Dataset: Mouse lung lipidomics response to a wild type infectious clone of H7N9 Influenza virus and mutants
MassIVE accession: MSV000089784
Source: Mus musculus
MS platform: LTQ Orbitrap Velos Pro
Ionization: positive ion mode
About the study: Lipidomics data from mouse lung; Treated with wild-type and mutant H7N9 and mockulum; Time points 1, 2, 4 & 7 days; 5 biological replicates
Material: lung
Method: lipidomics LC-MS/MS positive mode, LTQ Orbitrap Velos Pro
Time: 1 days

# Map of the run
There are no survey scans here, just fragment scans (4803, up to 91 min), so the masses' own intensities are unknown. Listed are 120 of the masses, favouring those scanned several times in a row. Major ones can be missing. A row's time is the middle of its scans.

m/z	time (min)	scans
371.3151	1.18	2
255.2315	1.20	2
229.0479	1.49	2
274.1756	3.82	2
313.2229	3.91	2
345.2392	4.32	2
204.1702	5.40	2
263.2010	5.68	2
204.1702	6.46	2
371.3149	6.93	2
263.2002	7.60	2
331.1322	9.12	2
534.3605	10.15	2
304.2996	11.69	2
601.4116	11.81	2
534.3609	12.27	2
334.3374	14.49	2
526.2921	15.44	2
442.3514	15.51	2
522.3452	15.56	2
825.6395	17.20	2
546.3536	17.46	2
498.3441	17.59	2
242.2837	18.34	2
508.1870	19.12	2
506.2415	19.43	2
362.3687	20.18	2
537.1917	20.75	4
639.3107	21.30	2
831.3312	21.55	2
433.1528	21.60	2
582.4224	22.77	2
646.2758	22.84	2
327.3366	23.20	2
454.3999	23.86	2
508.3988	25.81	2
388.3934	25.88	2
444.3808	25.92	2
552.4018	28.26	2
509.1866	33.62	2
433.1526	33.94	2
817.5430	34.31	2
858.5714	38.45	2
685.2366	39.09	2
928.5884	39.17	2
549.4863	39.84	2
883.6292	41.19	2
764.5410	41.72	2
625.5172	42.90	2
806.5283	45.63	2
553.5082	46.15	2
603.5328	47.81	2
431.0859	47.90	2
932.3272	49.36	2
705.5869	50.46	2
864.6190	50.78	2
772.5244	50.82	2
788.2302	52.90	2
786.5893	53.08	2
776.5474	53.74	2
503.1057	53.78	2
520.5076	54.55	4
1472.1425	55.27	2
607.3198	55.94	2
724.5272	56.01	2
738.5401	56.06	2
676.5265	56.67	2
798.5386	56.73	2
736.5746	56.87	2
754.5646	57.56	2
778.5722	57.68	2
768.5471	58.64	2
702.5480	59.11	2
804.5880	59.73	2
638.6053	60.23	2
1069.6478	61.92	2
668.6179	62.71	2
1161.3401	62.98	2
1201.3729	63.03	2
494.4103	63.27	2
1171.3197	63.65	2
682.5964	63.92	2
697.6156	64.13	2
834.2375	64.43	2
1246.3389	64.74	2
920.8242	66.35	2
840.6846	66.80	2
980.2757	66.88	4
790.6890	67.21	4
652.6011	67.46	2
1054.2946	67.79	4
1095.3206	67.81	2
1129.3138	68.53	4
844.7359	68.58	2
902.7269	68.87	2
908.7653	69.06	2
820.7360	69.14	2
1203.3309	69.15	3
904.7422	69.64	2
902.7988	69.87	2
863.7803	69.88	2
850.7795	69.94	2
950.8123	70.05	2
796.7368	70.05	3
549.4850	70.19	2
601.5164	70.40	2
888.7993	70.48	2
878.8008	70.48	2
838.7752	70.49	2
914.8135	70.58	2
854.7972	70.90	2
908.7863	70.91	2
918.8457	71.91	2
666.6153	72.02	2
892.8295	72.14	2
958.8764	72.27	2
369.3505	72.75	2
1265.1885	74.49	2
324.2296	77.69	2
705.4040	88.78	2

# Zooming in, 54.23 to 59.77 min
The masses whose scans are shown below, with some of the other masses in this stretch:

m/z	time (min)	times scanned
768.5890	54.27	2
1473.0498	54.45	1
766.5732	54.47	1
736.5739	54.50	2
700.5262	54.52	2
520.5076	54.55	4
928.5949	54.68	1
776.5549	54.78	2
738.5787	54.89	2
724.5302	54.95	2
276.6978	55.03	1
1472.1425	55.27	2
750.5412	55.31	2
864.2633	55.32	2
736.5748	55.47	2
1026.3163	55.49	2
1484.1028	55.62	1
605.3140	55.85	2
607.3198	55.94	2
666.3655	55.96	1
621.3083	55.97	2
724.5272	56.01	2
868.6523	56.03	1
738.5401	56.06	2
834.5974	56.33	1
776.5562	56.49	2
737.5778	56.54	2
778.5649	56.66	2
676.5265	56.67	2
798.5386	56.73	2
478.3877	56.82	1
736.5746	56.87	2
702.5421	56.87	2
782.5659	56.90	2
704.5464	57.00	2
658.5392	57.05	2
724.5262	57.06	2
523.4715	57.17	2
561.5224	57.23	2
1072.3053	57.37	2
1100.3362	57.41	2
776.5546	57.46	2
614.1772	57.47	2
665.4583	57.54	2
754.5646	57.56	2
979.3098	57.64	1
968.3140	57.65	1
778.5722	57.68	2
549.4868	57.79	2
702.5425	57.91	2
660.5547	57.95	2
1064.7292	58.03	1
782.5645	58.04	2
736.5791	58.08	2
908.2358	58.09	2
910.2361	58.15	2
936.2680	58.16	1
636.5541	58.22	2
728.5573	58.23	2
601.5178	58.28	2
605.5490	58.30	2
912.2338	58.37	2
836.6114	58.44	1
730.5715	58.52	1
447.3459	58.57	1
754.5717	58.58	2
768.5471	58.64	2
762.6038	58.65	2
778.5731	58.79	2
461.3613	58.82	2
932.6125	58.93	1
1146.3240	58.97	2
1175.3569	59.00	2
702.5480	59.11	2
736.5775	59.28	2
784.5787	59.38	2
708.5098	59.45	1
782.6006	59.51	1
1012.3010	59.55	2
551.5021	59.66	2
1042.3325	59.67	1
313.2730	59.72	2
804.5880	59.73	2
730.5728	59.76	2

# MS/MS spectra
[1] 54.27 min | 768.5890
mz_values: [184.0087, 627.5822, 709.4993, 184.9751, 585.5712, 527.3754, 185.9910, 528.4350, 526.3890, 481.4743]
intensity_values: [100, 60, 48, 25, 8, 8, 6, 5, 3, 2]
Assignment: The ion is C44H83NO7P+. A better scan would help confirm this.

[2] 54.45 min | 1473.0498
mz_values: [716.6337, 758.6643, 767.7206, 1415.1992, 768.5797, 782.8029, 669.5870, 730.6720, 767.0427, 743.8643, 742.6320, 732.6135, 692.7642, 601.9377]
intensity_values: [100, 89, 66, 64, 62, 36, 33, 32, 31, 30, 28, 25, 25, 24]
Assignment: Ion formula probably C81H152NO17P2+. Some main peaks are unassigned, so the spectrum may be mixed.

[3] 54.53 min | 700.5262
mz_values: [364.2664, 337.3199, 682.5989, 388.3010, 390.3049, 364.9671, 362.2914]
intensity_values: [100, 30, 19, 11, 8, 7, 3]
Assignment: The ion is C39H75NO7P+. A better scan would help confirm this.

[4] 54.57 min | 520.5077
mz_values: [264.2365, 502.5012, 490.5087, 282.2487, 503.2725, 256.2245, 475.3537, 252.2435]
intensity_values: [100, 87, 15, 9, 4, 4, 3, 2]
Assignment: The ion is C34H66NO2+. A better scan would help confirm this.

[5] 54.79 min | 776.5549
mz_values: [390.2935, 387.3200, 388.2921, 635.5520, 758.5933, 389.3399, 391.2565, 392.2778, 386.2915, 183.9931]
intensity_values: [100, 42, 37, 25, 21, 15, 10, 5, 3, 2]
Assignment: The ion is C45H79NO7P+. A better scan would help confirm this. (p = 0.98).
Peak assignments:
- 635.5520: C40H76O3P+
- 392.2778: C23H38NO4+
- 389.3399: C26H45O2+

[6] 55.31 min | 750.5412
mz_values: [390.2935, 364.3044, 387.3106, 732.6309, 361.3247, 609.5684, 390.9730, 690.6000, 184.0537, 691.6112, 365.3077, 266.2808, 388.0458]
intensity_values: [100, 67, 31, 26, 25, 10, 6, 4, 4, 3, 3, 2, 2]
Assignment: Ion formula probably C43H77NO7P+. A better scan would help confirm this.

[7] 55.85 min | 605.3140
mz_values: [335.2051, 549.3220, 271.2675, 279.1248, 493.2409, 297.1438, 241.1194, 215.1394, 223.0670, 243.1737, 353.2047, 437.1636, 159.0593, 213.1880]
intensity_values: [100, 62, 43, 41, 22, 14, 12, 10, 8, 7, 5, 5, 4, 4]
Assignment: The ion is C33H51O6P2+. A better scan would help confirm this.

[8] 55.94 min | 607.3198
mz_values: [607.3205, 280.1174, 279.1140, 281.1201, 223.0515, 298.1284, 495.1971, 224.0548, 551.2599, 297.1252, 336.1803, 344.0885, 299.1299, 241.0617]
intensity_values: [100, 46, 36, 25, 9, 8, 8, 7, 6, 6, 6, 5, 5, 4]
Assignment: Ion formula probably C33H51O6P2+. What was isolated is the M+2 isotope of that ion.

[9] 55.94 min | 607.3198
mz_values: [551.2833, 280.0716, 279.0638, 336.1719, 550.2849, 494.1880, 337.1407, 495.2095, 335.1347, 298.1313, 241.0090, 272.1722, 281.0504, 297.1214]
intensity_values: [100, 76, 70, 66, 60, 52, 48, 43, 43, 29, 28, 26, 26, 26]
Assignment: Ion formula probably C33H51O6P2+. What was isolated is the M+2 isotope of that ion.

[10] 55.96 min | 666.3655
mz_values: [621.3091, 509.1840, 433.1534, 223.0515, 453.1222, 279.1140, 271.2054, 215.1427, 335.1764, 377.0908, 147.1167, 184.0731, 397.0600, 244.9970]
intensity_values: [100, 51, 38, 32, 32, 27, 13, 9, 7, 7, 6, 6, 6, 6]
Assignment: Neutral losses: C2H7N to 621.3091. Fragments with one fitting formula: 147.1167 C11H15+. Candidate ion formulas, none certain: C35H58NO7P2+, score 0.27. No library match.

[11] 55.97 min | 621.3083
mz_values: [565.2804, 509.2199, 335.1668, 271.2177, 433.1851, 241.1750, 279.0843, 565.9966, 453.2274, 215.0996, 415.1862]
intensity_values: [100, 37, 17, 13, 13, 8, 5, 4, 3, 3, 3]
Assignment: The ion is C33H51O7P2+. A better scan would help confirm this.

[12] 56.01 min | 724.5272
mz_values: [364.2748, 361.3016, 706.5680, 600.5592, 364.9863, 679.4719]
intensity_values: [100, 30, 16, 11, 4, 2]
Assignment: Ion formula probably C41H75NO7P+. A better scan would help confirm this. (p = 0.76)

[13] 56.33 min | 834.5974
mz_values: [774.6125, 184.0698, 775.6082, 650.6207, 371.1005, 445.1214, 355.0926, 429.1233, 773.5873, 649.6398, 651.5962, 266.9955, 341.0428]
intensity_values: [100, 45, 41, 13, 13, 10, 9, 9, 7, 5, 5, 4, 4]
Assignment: C48H85NO8P+; most likely C48H84NO8P as [M+H]+. No structure assigned. (p = 0.80).
Peak assignments:
- 773.5873: C47H82O6P+ loss of CH3NO2
- 355.0926: C16H20O7P+

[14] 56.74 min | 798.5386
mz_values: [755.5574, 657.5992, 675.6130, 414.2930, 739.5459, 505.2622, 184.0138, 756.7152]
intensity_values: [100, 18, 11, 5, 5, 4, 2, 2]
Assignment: The ion is C45H78NNaO7P+. A better scan would help confirm this. Some main peaks are unassigned, so the spectrum may be mixed.

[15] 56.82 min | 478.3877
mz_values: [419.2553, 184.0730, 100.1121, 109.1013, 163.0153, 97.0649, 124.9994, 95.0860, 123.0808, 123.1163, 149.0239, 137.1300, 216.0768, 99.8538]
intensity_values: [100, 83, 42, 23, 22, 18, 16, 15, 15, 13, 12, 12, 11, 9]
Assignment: Fragments with one fitting formula: 123.1163 C9H15+, 123.0808 C8H11O+, 109.1013 C8H13+, 100.1121 C6H14N+, 97.0649 C6H9O+, 95.0860 C7H11+. No confident formula. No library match.

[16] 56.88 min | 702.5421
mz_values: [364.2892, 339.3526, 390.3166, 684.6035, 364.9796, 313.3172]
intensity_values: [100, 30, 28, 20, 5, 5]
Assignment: The ion is C39H77NO7P+. A better scan would help confirm this. (p = 0.97)

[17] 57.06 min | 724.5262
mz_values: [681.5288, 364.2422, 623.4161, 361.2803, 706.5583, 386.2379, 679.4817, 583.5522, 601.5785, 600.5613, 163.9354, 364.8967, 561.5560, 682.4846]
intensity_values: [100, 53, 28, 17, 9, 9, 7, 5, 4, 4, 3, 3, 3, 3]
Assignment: Ion formula probably C41H75NO7P+. A better scan would help confirm this. Some main peaks are unassigned, so the spectrum may be mixed.

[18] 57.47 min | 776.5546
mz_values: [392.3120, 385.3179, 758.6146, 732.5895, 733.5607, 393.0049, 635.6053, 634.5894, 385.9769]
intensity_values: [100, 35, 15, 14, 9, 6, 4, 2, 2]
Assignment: The ion is C45H79NO7P+. A better scan would help confirm this.

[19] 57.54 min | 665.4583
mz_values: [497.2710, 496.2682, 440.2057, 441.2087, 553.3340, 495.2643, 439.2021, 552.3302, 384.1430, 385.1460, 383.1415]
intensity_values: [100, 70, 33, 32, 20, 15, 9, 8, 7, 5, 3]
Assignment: Ion formula probably C42H64O4P+. What was isolated is the M+2 isotope of that ion.

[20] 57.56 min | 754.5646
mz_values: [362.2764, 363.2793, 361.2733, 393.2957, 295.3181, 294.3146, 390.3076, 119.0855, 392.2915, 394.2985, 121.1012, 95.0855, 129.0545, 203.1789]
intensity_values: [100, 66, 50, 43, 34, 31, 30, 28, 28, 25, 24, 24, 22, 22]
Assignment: Fragments with one fitting formula: 129.0545 C6H9O3+, 121.1012 C9H13+, 119.0855 C9H11+, 95.0855 C7H11+. No confident formula. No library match.

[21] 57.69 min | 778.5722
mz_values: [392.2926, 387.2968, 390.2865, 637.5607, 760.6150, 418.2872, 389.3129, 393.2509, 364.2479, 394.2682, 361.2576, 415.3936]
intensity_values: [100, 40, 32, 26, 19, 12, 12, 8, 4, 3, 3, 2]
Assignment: A weak lead: PE O-40:6, C45H80NO7P, [M+H]+.

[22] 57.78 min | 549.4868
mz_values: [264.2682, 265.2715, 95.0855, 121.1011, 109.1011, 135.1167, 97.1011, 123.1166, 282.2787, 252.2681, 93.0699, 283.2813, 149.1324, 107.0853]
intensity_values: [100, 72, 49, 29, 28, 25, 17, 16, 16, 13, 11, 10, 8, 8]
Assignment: Ion formula probably C35H65O4+. This spectrum alone may not be enough to confirm it. Some main peaks are unassigned, so the spectrum may be mixed.

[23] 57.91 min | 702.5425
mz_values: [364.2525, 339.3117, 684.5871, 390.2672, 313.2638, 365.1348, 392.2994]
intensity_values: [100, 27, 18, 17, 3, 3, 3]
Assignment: Likely the lipid PE O-34:2 (C39H76NO7P, [M+H]+). A better scan would help confirm this. (p = 0.73)

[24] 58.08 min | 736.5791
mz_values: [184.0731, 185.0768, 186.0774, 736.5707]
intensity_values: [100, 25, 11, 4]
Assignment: A weak lead: PC O-32:0;O, C40H82NO8P, [M+H]+. (p = 0.83).
Peak assignments:
- 184.0731: C5H15NO4P+

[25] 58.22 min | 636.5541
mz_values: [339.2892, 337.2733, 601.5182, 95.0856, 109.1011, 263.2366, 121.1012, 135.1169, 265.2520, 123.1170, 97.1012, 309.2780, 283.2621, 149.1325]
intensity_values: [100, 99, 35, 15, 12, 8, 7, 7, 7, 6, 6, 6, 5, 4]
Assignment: Lipid: DG 18:1_18:2 (C39H70O5, [M+NH4]+).
Peak assignments:
- 601.5182: C39H69O4+ loss of H2O + NH3
- 339.2892: C21H39O3+
- 337.2733: C21H37O3+
- 309.2780: C20H37O2+
- 283.2621: C18H35O2+
- 265.2520: C18H33O+
- 263.2366: C18H31O+
- 149.1325: C11H17+
- 135.1169: C10H15+
- 123.1170: C9H15+
- 121.1012: C9H13+
- 109.1011: C8H13+
- 97.1012: C7H13+
- 95.0856: C7H11+

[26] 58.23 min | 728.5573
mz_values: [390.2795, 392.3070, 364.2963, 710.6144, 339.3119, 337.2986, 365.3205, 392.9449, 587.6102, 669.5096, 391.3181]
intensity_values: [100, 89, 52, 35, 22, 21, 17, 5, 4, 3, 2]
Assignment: Ion formula probably C41H79NO7P+. (p = 0.71). Likely class: Glycerophospholipids.
Peak assignments:
- 390.2795: C27H36NO+
- 365.3205: C27H41+
- 364.2963: C19H43NO3P+

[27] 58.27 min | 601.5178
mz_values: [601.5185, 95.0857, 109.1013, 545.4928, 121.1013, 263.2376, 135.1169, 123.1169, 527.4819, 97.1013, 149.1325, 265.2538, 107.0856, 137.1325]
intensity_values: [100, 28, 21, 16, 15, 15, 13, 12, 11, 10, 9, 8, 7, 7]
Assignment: Appears at about the same time as scan 25, and the two masses fit one molecule, C39H70O5, as [M+NH4]+ there and [M+H-H2O]+ here. That would make the ion C39H69O4+.
Peak assignments:
- 601.5185: C39H69O4+ precursor
- 545.4928: C36H65O3+ loss of C3H4O
- 527.4819: C36H63O2+ loss of C3H6O2
- 263.2376: C18H31O+
- 149.1325: C11H17+
- 137.1325: C10H17+
- 135.1169: C10H15+
- 123.1169: C9H15+
- 121.1013: C9H13+
- 109.1013: C8H13+
- 107.0856: C8H11+
- 97.1013: C7H13+
- 95.0857: C7H11+

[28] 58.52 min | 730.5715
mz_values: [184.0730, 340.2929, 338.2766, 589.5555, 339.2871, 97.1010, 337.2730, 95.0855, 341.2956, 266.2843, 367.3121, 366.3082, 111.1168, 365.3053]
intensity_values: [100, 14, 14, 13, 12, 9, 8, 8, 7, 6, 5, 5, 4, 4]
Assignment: Ion formula probably C41H81NO7P+. A better scan would help confirm this. (p = 0.82).
Peak assignments:
- 589.5555: C39H73O3+
- 337.2730: C21H37O3+
- 266.2843: C18H36N+
- 184.0730: C5H15NO4P+
- 111.1168: C8H15+
- 97.1010: C7H13+
- 95.0855: C7H11+

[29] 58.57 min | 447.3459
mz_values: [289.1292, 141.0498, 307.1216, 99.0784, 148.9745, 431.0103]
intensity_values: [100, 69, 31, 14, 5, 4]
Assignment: Ion formula probably C28H47O4+. Some main peaks are unassigned, so the spectrum may be mixed.

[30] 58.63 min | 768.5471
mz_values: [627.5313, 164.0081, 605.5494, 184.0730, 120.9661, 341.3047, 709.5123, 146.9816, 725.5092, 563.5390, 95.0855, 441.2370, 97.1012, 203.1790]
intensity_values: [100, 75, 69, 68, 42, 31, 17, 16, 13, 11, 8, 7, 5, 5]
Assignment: Ion formula probably C41H80NNaO8P+. This spectrum alone may not be enough to confirm it. (p = 0.60).
Peak assignments:
- 725.5092: C39H75NaO8P+ loss of C2H5N
- 709.5123: C39H75NaO7P+ loss of C2H5NO
- 627.5313: C39H72NaO4+
- 441.2370: C21H39NaO6P+
- 341.3047: C21H41O3+
- 203.1790: C15H23+
- 164.0081: C2H8NNaO4P+
- 146.9816: C2H5NaO4P+
- 97.1012: C7H13+
- 95.0855: C7H11+

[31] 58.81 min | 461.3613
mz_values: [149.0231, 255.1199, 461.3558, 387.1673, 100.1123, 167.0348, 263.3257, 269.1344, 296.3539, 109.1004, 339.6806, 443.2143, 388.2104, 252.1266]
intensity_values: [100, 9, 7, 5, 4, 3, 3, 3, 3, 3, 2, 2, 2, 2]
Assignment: C29H49O4+; most likely C29H48O4 as [M+H]+. No structure assigned. (p = 0.90). Likely class: Benzene and substituted derivatives.
Peak assignments:
- 149.0231: C8H5O3+
Candidates for C29H48O4 [M+H]+, with the chance of each:
- 16% 1-O-decyl 2-O-undecyl benzene-1,2-dicarboxylate, CCCCCCCCCCCOC(=O)c1ccccc1C(=O)OCCCCCCCCCC
- 10% 2-henicosoxycarbonylbenzoic acid, CCCCCCCCCCCCCCCCCCCCCOC(=O)c1ccccc1C(=O)O
- 3% 2-O-heptan-2-yl 1-O-tetradecyl benzene-1,2-dicarboxylate, CCCCCCCCCCCCCCOC(=O)c1ccccc1C(=O)OC(C)CCCCC
- 71% other

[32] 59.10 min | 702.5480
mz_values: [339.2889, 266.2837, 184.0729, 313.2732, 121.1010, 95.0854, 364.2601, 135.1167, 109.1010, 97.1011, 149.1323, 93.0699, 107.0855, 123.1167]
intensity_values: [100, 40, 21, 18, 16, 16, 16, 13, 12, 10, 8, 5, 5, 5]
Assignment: Candidate ion formulas, none certain: C39H76NO9+, score 0.52. Top candidate: [M+H]+ of C39H75NO9. If C39H76NO9+: assigned product ions: 339.2889 C21H39O3+, 313.2732 C19H37O3+, 266.2837 C18H36N+, 149.1323 C11H17+, 135.1167 C10H15+, 123.1167 C9H15+, 121.1010 C9H13+, 109.1010 C8H13+, 107.0855 C8H11+, 97.1011 C7H13+, 95.0854 C7H11+, 93.0699 C7H9+. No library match.

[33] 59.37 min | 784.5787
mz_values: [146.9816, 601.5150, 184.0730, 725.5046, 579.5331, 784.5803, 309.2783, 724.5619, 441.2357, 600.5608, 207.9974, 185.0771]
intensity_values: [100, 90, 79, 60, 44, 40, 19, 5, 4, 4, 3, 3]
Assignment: Ion formula probably C42H84NNaO8P+. (p = 0.63). Likely class: Glycerophospholipids.
Peak assignments:
- 784.5803: C42H84NNaO8P+ precursor
- 724.5619: C40H80NNaO6P+ loss of C2H4O2
- 601.5150: C37H70NaO4+
- 441.2357: C21H39NaO6P+
- 309.2783: C20H37O2+
- 146.9816: C2H5NaO4P+

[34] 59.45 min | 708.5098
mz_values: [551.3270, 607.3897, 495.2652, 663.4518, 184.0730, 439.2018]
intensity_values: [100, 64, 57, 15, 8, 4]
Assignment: Neutral losses: C2H7N to 663.4518. Candidate ion formulas, none certain: C44H71NO4P+, score 0.11. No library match.

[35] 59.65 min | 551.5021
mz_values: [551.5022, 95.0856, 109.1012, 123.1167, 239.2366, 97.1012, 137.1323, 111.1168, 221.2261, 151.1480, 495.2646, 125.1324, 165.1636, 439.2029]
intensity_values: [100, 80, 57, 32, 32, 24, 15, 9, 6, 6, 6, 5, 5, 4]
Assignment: The ion is C35H67O4+. (p = 1.00).
Peak assignments:
- 551.5022: C35H67O4+ precursor
- 239.2366: C16H31O+
- 221.2261: C16H29+
- 165.1636: C12H21+
- 151.1480: C11H19+
- 137.1323: C10H17+
- 125.1324: C9H17+
- 123.1167: C9H15+
- 111.1168: C8H15+
- 109.1012: C8H13+
- 97.1012: C7H13+
- 95.0856: C7H11+

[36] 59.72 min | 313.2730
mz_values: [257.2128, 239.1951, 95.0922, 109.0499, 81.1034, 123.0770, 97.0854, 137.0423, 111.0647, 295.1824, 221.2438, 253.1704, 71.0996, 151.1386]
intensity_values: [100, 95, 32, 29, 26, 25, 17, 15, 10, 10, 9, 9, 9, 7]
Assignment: The ion is C19H37O3+. A better scan would help confirm this. Some main peaks are unassigned, so the spectrum may be mixed.

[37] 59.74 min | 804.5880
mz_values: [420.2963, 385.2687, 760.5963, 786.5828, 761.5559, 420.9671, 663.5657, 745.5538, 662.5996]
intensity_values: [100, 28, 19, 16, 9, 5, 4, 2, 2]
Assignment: Ion formula probably C47H83NO7P+.

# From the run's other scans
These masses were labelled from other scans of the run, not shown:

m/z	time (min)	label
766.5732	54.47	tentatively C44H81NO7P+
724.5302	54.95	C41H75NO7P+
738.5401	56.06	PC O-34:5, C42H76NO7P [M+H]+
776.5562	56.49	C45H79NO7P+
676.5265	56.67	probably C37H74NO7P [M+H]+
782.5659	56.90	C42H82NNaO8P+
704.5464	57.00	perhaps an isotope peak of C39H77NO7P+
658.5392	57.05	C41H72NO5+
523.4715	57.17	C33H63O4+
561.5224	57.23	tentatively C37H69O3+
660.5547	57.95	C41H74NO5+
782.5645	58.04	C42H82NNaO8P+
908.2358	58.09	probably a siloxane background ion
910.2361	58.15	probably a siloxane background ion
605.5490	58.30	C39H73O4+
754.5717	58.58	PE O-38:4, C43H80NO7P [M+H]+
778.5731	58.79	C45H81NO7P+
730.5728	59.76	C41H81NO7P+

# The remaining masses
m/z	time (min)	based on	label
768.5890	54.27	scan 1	probably C44H83NO7P+
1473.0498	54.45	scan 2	tentatively C81H152NO17P2+ (the spectrum may be mixed)
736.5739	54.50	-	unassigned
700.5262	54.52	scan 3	probably C39H75NO7P+
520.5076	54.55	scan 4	probably C34H66NO2+
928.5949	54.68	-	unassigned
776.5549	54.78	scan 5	probably C45H79NO7P+
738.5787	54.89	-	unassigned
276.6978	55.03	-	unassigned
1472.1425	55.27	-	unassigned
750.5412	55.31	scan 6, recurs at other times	tentatively C43H77NO7P+ (perhaps background, or a peak's tail)
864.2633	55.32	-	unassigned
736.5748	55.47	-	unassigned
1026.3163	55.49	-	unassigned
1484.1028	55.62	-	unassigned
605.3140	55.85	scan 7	probably C33H51O6P2+
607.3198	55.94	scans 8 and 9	perhaps an isotope peak of C33H51O6P2+
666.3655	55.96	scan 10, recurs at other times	unassigned (perhaps background, or a peak's tail)
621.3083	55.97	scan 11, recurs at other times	probably C33H51O7P2+ (perhaps background, or a peak's tail)
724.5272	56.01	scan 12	tentatively C41H75NO7P+
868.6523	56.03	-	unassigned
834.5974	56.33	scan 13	probably C48H84NO8P [M+H]+
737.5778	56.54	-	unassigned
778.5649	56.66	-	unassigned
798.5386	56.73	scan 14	probably C45H78NNaO7P+ (the spectrum may be mixed)
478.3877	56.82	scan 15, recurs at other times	unassigned (perhaps background, or a peak's tail)
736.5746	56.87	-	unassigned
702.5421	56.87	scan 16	probably C39H77NO7P+
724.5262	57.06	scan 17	tentatively C41H75NO7P+ (the spectrum may be mixed)
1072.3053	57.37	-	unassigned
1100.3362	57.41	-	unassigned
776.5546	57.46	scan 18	probably C45H79NO7P+
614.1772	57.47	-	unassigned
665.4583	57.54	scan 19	perhaps an isotope peak of C42H64O4P+
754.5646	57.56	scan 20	unassigned
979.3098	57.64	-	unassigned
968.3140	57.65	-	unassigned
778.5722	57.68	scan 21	tentatively PE O-40:6, C45H80NO7P [M+H]+
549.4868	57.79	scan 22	tentatively C35H65O4+ (the spectrum may be mixed)
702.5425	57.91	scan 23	likely PE O-34:2, C39H76NO7P [M+H]+
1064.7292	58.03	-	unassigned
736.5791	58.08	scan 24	tentatively PC O-32:0;O, C40H82NO8P [M+H]+
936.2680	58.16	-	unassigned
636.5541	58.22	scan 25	DG 18:1_18:2, C39H70O5 [M+NH4]+
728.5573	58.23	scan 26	tentatively C41H79NO7P+
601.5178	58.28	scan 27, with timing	probably [M+H-H2O]+ of the molecule that gives 636.5541 (DG 18:1_18:2)
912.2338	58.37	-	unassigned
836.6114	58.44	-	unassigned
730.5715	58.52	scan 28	tentatively C41H81NO7P+
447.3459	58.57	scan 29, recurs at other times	tentatively C28H47O4+ (the spectrum may be mixed) (perhaps background, or a peak's tail)
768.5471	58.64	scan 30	tentatively C41H80NNaO8P+
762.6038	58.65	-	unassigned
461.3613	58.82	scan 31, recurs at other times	probably C29H48O4 [M+H]+ (perhaps background, or a peak's tail)
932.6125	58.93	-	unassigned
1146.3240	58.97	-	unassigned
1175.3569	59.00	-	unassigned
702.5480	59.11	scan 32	unassigned
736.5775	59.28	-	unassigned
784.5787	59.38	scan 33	tentatively C42H84NNaO8P+
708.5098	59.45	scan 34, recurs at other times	unassigned (perhaps background, or a peak's tail)
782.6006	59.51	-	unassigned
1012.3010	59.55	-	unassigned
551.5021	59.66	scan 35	C35H67O4+
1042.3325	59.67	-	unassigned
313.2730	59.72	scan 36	probably C19H37O3+ (the spectrum may be mixed)
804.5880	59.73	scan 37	tentatively C47H83NO7P+

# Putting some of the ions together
- At 58.22 min, 2 masses probably come from one molecule, DG 18:1_18:2 (C39H70O5): 636.5541 [M+NH4]+ and 601.5178 [M+H-H2O]+.